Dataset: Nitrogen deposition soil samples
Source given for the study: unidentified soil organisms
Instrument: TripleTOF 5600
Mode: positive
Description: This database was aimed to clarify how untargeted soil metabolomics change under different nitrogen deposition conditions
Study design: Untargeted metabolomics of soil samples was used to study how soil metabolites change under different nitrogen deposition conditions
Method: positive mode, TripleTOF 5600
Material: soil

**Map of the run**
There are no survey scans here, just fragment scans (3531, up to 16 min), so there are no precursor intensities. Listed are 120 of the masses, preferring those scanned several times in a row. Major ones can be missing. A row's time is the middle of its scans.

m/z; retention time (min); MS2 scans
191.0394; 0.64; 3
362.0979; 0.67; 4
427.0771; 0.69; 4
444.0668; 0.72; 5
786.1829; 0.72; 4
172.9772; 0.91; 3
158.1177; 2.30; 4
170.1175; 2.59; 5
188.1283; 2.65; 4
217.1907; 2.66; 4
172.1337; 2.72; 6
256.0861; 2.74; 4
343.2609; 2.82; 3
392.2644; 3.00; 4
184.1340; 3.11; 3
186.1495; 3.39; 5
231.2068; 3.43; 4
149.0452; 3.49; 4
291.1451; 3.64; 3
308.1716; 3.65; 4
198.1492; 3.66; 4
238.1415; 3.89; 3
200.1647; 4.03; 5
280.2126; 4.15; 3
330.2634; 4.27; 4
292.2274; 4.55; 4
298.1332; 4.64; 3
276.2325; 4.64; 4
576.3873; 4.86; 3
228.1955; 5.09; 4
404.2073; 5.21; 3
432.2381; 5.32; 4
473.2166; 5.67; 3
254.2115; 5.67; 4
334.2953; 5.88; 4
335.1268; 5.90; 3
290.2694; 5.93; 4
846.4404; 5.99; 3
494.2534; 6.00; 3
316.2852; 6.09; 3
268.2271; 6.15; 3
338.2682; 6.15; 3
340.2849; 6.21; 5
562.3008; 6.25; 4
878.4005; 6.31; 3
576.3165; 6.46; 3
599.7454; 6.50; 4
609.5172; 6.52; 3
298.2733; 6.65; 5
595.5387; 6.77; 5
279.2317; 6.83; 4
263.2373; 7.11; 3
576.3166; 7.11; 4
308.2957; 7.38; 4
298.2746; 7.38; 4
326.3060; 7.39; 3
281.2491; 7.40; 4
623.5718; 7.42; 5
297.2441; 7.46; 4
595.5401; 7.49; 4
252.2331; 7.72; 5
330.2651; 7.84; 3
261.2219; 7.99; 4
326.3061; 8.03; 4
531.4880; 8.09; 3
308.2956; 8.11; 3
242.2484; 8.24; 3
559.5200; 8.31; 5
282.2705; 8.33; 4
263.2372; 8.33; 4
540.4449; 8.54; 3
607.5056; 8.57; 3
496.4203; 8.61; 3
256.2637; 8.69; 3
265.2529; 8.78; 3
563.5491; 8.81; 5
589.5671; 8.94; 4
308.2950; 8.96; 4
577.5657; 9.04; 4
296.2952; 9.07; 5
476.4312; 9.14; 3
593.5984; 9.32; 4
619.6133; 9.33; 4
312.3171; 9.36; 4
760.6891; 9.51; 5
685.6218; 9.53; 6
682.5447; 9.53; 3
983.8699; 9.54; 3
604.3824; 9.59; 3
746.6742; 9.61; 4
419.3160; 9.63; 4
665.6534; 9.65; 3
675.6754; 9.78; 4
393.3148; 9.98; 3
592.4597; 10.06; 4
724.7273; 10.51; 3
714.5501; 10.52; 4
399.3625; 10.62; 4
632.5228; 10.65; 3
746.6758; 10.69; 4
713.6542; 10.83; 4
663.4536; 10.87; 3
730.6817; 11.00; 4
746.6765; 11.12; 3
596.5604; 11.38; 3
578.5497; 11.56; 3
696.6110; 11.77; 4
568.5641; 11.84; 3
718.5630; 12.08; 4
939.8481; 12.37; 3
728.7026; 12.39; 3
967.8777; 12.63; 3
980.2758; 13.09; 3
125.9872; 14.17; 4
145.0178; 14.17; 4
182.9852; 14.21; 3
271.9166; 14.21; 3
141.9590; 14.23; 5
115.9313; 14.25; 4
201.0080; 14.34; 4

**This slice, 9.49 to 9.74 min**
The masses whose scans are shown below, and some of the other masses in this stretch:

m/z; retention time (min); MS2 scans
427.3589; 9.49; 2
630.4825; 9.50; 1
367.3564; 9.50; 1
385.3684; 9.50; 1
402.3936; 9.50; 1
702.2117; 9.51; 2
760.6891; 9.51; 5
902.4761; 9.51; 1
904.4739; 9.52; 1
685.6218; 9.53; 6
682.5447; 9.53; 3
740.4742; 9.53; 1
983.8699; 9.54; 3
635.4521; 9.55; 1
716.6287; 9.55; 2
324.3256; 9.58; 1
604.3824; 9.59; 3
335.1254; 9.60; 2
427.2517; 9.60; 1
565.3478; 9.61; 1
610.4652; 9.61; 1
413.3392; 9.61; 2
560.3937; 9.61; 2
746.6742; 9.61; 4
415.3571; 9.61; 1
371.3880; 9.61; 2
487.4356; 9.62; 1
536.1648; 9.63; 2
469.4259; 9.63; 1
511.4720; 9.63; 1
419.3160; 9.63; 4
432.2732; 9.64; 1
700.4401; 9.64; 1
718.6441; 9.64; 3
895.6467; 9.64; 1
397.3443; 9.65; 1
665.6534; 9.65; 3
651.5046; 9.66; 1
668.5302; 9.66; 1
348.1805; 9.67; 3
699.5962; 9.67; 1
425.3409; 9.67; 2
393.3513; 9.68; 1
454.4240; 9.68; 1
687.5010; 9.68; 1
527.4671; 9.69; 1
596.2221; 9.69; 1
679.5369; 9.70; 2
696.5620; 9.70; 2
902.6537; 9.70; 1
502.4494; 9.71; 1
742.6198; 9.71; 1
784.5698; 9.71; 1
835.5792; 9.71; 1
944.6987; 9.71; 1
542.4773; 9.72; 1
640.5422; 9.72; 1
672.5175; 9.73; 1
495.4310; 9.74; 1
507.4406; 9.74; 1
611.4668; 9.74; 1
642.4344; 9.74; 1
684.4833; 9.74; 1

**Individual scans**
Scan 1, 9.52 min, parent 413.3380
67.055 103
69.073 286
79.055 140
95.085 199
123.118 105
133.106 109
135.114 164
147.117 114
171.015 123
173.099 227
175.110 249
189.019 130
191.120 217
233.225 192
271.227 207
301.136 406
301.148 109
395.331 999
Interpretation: Ion formula probably C23H45N2O4+. (p = 0.63).
Assigned peaks: m/z 395.331 C23H43N2O3+ (loss of H2O) | m/z 271.227 C16H31O3+ | m/z 233.225 C17H29+ | m/z 147.117 C11H15+ | m/z 135.114 C5H15N2O2+ | m/z 123.118 C9H15+ | m/z 95.085 C7H11+ | m/z 79.055 C6H7+ | m/z 67.055 C5H7+

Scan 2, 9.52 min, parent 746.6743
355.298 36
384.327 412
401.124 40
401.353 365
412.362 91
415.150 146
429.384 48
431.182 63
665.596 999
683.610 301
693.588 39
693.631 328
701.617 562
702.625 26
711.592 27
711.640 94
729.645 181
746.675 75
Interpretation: Mass differences fit NH3 to 729.645, C2H7N to 701.617. Candidate ion formulas, none certain: C46H88N3O4+ 0.14.

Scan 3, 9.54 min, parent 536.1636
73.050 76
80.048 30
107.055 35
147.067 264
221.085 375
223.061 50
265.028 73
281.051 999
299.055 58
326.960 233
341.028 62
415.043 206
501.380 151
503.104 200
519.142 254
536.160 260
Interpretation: Reads as siloxane background ion. (p = 0.95)

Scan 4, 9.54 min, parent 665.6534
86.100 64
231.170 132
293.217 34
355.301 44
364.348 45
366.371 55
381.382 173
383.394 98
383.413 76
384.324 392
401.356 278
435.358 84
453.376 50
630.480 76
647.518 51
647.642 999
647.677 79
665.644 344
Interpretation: C42H85N2O3+; most likely C42H84N2O3 as [M+H]+. No structure assigned. A better scan would help confirm this. (p = 0.90).
Possible structures for C42H84N2O3 [M+H]+ (probability): CCCCCCCCCCCCCCCCCC(=O)NCCCCCCNC(=O)CCCCCCCCCCC(O)CCCCCC (in silico), p=0.13 | CCCCCCCCCCCCCCCCCC(=O)NCCCCCCNC(=O)CC(O)CCCCCCCCCCCCCCC (in silico), p=0.03 | not listed, p=0.84
Assigned peaks: m/z 647.642 C42H83N2O2+ (loss of H2O) | m/z 381.382 C24H49N2O+ | m/z 355.301 C25H39O+ | m/z 231.170 C11H23N2O3+

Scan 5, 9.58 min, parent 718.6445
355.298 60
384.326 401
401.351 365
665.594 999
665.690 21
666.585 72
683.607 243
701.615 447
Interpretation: C44H84N3O4+; most likely C44H80N2O4 as [M+NH4]+. No structure assigned. (p = 0.72).
Assigned peaks: m/z 701.615 C44H81N2O4+ (loss of NH3) | m/z 683.607 C44H79N2O3+ (loss of H2O + NH3) | m/z 665.594 C44H77N2O2+ (loss of 2 H2O + NH3) | m/z 384.326 C26H42NO+

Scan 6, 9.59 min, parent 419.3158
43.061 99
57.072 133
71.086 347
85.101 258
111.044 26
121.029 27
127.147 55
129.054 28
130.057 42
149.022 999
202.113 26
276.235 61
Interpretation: Composition C26H43O4+; not identified further. A better scan would help confirm this.

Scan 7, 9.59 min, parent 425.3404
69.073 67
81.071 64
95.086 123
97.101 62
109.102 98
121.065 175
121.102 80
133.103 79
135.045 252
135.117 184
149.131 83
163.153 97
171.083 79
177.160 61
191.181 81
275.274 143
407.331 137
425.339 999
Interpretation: Composition C29H45O2+; not identified further. (p = 0.99).
Assigned peaks: m/z 425.339 precursor | m/z 407.331 C29H43O+ (loss of H2O) | m/z 275.274 C20H35+ | m/z 191.181 C14H23+ | m/z 135.117 C10H15+ | m/z 135.045 C8H7O2+ | m/z 121.102 C9H13+ | m/z 121.065 C8H9O+ | m/z 109.102 C8H13+ | m/z 97.101 C7H13+ | m/z 95.086 C7H11+

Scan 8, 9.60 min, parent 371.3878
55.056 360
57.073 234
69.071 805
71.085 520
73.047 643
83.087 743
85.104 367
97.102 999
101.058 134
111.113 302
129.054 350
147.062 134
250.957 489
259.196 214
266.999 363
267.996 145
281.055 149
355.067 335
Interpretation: Composition C24H51O2+; not identified further. A better scan would help confirm this.

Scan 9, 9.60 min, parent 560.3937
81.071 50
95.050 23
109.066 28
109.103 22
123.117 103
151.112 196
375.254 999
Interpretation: Lipid: TG 30:6 (C33H50O6, [M+NH4]+).
Assigned peaks: m/z 375.254 C23H35O4+ | m/z 151.112 C10H15O+ | m/z 123.117 C9H15+ | m/z 81.071 C6H9+

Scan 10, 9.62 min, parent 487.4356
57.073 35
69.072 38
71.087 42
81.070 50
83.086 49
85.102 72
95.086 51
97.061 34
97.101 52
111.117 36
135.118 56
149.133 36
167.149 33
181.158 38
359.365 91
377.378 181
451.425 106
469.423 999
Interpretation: Probably MG 26:0;O, C29H58O5, as [M+H]+. (p = 0.80).
Assigned peaks: m/z 469.423 C29H57O4+ (loss of H2O) | m/z 377.378 C26H49O+ | m/z 359.365 C26H47+ | m/z 135.118 C10H15+ | m/z 97.101 C7H13+ | m/z 95.086 C7H11+ | m/z 85.102 C6H13+ | m/z 83.086 C6H11+ | m/z 81.070 C6H9+ | m/z 71.087 C5H11+

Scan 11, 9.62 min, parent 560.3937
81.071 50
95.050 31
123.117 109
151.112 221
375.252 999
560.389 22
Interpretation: triacylglycerol; TG 30:6; C33H50O6; [M+NH4]+.
Assigned peaks: m/z 375.252 C23H35O4+ | m/z 151.112 C10H15O+ | m/z 123.117 C9H15+ | m/z 81.071 C6H9+

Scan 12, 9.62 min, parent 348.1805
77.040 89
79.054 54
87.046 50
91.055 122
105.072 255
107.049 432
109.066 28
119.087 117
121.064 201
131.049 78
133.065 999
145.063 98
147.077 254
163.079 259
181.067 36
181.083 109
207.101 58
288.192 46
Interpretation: C19H26NO5+; most likely C19H22O5 as [M+NH4]+. No structure assigned. (p = 0.74).
Possible structures for C19H22O5 [M+NH4]+ (probability): OCC(O)COc1ccc(Cc2ccc(OCC3CO3)cc2)cc1, p=0.18 | OCC(O)COc1ccccc1Cc1ccccc1OCC1CO1, p=0.06 | OCC(O)COc1ccccc1Cc1ccc(OCC2CO2)cc1, p=0.05 | not listed, p=0.71
Assigned peaks: m/z 207.101 C12H15O3+ | m/z 133.065 C9H9O+ | m/z 131.049 C9H7O+ | m/z 107.049 C7H7O+ | m/z 91.055 C7H7+ | m/z 79.054 C6H7+ | m/z 77.040 C6H5+

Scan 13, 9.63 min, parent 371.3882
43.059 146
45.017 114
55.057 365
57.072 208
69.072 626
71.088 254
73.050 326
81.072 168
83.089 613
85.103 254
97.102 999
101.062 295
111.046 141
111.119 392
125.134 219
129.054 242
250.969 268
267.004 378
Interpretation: Composition C24H51O2+; not identified further. A better scan would help confirm this. Some main peaks are unassigned, so the spectrum may be mixed.

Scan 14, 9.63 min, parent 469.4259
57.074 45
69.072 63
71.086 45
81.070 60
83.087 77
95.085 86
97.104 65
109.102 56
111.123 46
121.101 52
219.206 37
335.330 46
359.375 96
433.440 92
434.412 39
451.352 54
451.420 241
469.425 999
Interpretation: Comes out with scan 10, and the two masses fit one molecule, C29H58O5, as [M+H]+ there and [M+H-H2O]+ here. That would make the ion C29H57O4+.

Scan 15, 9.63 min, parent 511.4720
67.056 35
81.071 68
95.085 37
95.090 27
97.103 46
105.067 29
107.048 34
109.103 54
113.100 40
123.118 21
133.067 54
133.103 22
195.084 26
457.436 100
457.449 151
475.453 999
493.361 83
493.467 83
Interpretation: Ion formula probably C32H63O4+. Another ion of the same compound would help confirm this. (p = 0.62).
Assigned peaks: m/z 475.453 C32H59O2+ (loss of 2 H2O) | m/z 81.071 C6H9+

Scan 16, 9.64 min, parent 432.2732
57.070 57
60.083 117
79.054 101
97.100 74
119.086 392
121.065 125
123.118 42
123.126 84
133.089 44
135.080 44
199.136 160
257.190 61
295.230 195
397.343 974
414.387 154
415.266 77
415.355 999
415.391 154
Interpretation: Small ions: 119.086 C9H11+, 79.054 C6H7+, 57.070 C4H9+.

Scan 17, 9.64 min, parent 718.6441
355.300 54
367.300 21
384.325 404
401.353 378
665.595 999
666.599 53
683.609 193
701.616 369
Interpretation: C44H84N3O4+; most likely C44H80N2O4 as [M+NH4]+. No structure assigned. (p = 0.72).
Assigned peaks: m/z 701.616 C44H81N2O4+ (loss of NH3) | m/z 683.609 C44H79N2O3+ (loss of H2O + NH3) | m/z 665.595 C44H77N2O2+ (loss of 2 H2O + NH3) | m/z 401.353 C26H45N2O+ | m/z 355.300 C25H39O+

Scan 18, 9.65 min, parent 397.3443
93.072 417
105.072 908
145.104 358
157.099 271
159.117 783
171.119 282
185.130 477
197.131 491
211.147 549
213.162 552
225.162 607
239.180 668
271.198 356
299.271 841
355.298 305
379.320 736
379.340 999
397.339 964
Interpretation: Mass differences fit C3H6 to 355.298. Small ions: 159.117 C12H15+.

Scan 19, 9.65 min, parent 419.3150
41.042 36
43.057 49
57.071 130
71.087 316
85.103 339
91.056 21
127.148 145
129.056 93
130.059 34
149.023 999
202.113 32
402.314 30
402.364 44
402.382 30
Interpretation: C26H43O4+; most likely C26H42O4 as [M+H]+. No structure assigned. (p = 0.82). Class: Benzene and substituted derivatives. A better scan would help confirm this.
Possible structures for C26H42O4 [M+H]+ (probability): Diisononyl phthalate, CC(C)CCCCCCOC(=O)c1ccccc1C(=O)OCCCCCCC(C)C, p=0.23 | Bis(3,5,5-trimethylhexyl) phthalate, CC(CCOC(=O)c1ccccc1C(=O)OCCC(C)CC(C)(C)C)CC(C)(C)C, p=0.07 | Octyl decyl phthalate, CCCCCCCCCCOC(=O)c1ccccc1C(=O)OCCCCCCCC, p=0.03 | not listed, p=0.67
Assigned peaks: m/z 149.023 C8H5O3+ | m/z 129.056 C6H9O3+ | m/z 127.148 C9H19+

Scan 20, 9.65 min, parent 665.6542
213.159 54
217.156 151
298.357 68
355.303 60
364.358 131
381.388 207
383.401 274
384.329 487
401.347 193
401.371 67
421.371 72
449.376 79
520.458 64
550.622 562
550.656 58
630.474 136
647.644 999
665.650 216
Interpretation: C42H85N2O3+; most likely C42H84N2O3 as [M+H]+. No structure assigned. A better scan would help confirm this. (p = 0.93).
Possible structures for C42H84N2O3 [M+H]+ (probability): CCCCCCCCCCCCCCCCCC(=O)NCCCCCCNC(=O)CCCCCCCCCCC(O)CCCCCC (in silico), p=0.15 | CCCCCCCCCCCCCCCCCC(=O)NCCCCCCNC(=O)CC(O)CCCCCCCCCCCCCCC (in silico), p=0.03 | not listed, p=0.82
Assigned peaks: m/z 665.650 precursor | m/z 647.644 C42H83N2O2+ (loss of H2O) | m/z 383.401 C24H51N2O+ | m/z 381.388 C24H49N2O+ | m/z 364.358 C24H46NO+ | m/z 355.303 C25H39O+ | m/z 217.156 C10H21N2O3+ | m/z 213.159 C11H21N2O2+

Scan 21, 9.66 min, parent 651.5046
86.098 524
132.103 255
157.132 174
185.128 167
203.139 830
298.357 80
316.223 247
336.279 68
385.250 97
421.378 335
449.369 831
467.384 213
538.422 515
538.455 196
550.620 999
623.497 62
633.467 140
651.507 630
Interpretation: Ion formula probably C36H67N4O6+. A better scan would help confirm this. (p = 0.74).
Assigned peaks: m/z 651.507 precursor | m/z 538.455 C31H60N3O4+ | m/z 538.422 C30H56N3O5+ | m/z 449.369 C22H49N4O5+ | m/z 316.223 C15H30N3O4+ | m/z 203.139 C9H19N2O3+ | m/z 185.128 C9H17N2O2+ | m/z 132.103 C6H14NO2+

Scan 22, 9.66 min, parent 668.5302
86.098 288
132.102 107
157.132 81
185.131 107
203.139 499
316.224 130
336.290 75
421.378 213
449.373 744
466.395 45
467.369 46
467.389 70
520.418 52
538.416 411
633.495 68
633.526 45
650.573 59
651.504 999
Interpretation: C36H70N5O6+; most likely C36H66N4O6 as [M+NH4]+. No structure assigned. (p = 0.90). Class: Peptidomimetics.
Assigned peaks: m/z 651.504 C36H67N4O6+ (loss of NH3) | m/z 633.495 C36H65N4O5+ (loss of H2O + NH3) | m/z 467.389 C27H51N2O4+ | m/z 466.395 C22H52N5O5+ | m/z 336.290 C21H38NO2+ | m/z 316.224 C15H30N3O4+ | m/z 203.139 C9H19N2O3+ | m/z 132.102 C6H14NO2+ | m/z 86.098 C5H12N+

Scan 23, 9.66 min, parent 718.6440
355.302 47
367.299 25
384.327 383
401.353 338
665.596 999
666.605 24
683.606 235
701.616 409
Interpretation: C44H84N3O4+; most likely C44H80N2O4 as [M+NH4]+. No structure assigned. (p = 0.72).
Assigned peaks: m/z 701.616 C44H81N2O4+ (loss of NH3) | m/z 683.606 C44H79N2O3+ (loss of H2O + NH3) | m/z 665.596 C44H77N2O2+ (loss of 2 H2O + NH3) | m/z 401.353 C26H45N2O+ | m/z 384.327 C26H42NO+ | m/z 355.302 C25H39O+

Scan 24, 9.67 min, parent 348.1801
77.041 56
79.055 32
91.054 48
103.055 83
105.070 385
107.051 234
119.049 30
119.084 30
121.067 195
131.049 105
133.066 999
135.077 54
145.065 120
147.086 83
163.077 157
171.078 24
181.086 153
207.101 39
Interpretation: C19H26NO5+; most likely C19H22O5 as [M+NH4]+. No structure assigned. (p = 0.75).
Possible structures for C19H22O5 [M+NH4]+ (probability): OCC(O)COc1ccc(Cc2ccc(OCC3CO3)cc2)cc1, p=0.18 | OCC(O)COc1ccccc1Cc1ccccc1OCC1CO1, p=0.06 | OCC(O)COc1ccccc1Cc1ccc(OCC2CO2)cc1, p=0.05 | not listed, p=0.71
Assigned peaks: m/z 181.086 C10H13O3+ | m/z 145.065 C10H9O+ | m/z 133.066 C9H9O+ | m/z 131.049 C9H7O+ | m/z 105.070 C8H9+ | m/z 103.055 C8H7+ | m/z 91.054 C7H7+

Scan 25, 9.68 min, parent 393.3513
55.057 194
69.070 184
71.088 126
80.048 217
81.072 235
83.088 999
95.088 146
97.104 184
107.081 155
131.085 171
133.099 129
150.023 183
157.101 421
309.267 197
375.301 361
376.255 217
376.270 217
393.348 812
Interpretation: Small ions: 157.101 C12H13+, 131.085 C10H11+, 107.081 C3H11N2O2+, 69.070 C5H9+.

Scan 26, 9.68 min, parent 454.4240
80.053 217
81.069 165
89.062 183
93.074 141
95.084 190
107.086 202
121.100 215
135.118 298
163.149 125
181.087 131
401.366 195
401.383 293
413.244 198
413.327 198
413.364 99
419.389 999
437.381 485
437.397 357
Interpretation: Ion formula probably C28H56NO3+. (p = 0.60).
Assigned peaks: m/z 437.397 C28H53O3+ (loss of NH3) | m/z 419.389 C28H51O2+ (loss of H2O + NH3) | m/z 163.149 C12H19+ | m/z 135.118 C10H15+ | m/z 121.100 C9H13+ | m/z 107.086 C8H11+ | m/z 81.069 C6H9+

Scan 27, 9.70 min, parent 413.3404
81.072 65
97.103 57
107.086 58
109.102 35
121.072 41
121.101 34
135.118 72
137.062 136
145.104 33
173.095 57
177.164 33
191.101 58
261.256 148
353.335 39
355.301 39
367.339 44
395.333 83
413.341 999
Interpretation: Ion formula probably C28H45O2+.

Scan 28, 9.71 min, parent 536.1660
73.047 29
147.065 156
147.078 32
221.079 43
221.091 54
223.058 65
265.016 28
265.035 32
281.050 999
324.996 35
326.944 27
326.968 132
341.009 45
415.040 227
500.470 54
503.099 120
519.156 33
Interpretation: Reads as siloxane background ion. (p = 0.95)

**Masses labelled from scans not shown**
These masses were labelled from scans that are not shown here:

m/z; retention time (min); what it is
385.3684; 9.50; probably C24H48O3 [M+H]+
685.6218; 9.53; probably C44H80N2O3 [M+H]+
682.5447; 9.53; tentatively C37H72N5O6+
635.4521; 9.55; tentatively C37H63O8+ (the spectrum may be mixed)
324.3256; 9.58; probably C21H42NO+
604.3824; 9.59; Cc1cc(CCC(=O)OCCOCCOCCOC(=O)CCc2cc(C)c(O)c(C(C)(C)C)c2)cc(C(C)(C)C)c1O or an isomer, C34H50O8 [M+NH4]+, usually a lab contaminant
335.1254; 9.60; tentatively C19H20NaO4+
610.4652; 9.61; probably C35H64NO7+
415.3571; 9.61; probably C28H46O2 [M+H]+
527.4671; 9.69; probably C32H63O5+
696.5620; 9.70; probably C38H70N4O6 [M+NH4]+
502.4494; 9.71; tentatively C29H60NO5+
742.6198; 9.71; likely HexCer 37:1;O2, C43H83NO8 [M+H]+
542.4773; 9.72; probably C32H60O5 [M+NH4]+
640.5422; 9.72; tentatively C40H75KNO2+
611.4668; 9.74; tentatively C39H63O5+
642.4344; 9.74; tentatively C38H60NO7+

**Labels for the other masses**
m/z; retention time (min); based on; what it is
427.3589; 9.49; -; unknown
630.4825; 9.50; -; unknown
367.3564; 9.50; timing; probably [M+H-H2O]+ of the molecule that gives 385.3684 (C24H48O3)
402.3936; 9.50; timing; probably [M+NH4]+ of the molecule that gives 385.3684 (C24H48O3)
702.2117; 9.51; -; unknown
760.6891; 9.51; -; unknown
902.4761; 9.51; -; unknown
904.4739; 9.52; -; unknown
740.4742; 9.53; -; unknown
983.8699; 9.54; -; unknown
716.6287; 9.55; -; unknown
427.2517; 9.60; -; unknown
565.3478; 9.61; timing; probably [M+Na]+ of the molecule that gives 560.3937 (TG 30:6)
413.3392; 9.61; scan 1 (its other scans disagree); tentatively C23H45N2O4+
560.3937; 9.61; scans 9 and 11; TG 30:6, C33H50O6 [M+NH4]+
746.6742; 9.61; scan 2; unknown
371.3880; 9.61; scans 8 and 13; probably C24H51O2+
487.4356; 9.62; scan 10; likely MG 26:0;O, C29H58O5 [M+H]+
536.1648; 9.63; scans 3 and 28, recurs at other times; probably a siloxane background ion (perhaps background, or a peak's tail)
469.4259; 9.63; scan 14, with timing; probably [M+H-H2O]+ of the molecule that gives 487.4356 (likely MG 26:0;O)
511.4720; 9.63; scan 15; tentatively C32H63O4+
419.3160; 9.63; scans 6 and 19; probably C26H42O4 [M+H]+
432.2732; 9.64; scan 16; unknown
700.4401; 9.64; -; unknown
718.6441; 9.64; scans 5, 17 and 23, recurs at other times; probably C44H80N2O4 [M+NH4]+ (perhaps background, or a peak's tail)
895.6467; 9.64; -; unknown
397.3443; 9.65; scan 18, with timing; probably [M+H-H2O]+ of the molecule that gives 415.3571 (C28H46O2)
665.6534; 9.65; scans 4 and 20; probably C42H84N2O3 [M+H]+
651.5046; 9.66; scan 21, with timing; probably [M+H]+ of the molecule that gives 668.5302 (C36H66N4O6)
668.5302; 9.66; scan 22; probably C36H66N4O6 [M+NH4]+
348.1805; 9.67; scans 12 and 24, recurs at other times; probably C19H22O5 [M+NH4]+ (perhaps background, or a peak's tail)
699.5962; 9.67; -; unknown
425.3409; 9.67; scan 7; C29H45O2+
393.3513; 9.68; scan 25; unknown
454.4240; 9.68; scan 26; tentatively C28H56NO3+
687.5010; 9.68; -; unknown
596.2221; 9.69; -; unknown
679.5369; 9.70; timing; probably [M+H]+ of the molecule that gives 696.5620 (C38H70N4O6)
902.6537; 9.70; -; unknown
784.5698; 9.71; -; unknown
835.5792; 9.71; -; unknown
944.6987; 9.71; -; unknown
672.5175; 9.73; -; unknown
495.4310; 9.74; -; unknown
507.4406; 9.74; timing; probably [M+H-H2O]+ of the molecule that gives 542.4773 (C32H60O5)
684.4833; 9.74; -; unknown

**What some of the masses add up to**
- At 9.50 min, 3 masses probably come from one molecule, C24H48O3: 385.3684 [M+H]+, 402.3936 [M+NH4]+ and 367.3564 [M+H-H2O]+.
- At 9.61 min, 2 masses probably come from one molecule, TG 30:6 (C33H50O6): 560.3937 [M+NH4]+ and 565.3478 [M+Na]+.
- At 9.61 min, 2 masses probably come from one molecule, C28H46O2: 415.3571 [M+H]+ and 397.3443 [M+H-H2O]+.
- At 9.62 min, 2 masses probably come from one molecule, likely MG 26:0;O (C29H58O5): 487.4356 [M+H]+ and 469.4259 [M+H-H2O]+.
- At 9.66 min, 2 masses probably come from one molecule, C36H66N4O6: 668.5302 [M+NH4]+ and 651.5046 [M+H]+.
- At 9.70 min, 2 masses probably come from one molecule, C38H70N4O6: 696.5620 [M+NH4]+ and 679.5369 [M+H]+.
- At 9.72 min, 2 masses probably come from one molecule, C32H60O5: 542.4773 [M+NH4]+ and 507.4406 [M+H-H2O]+.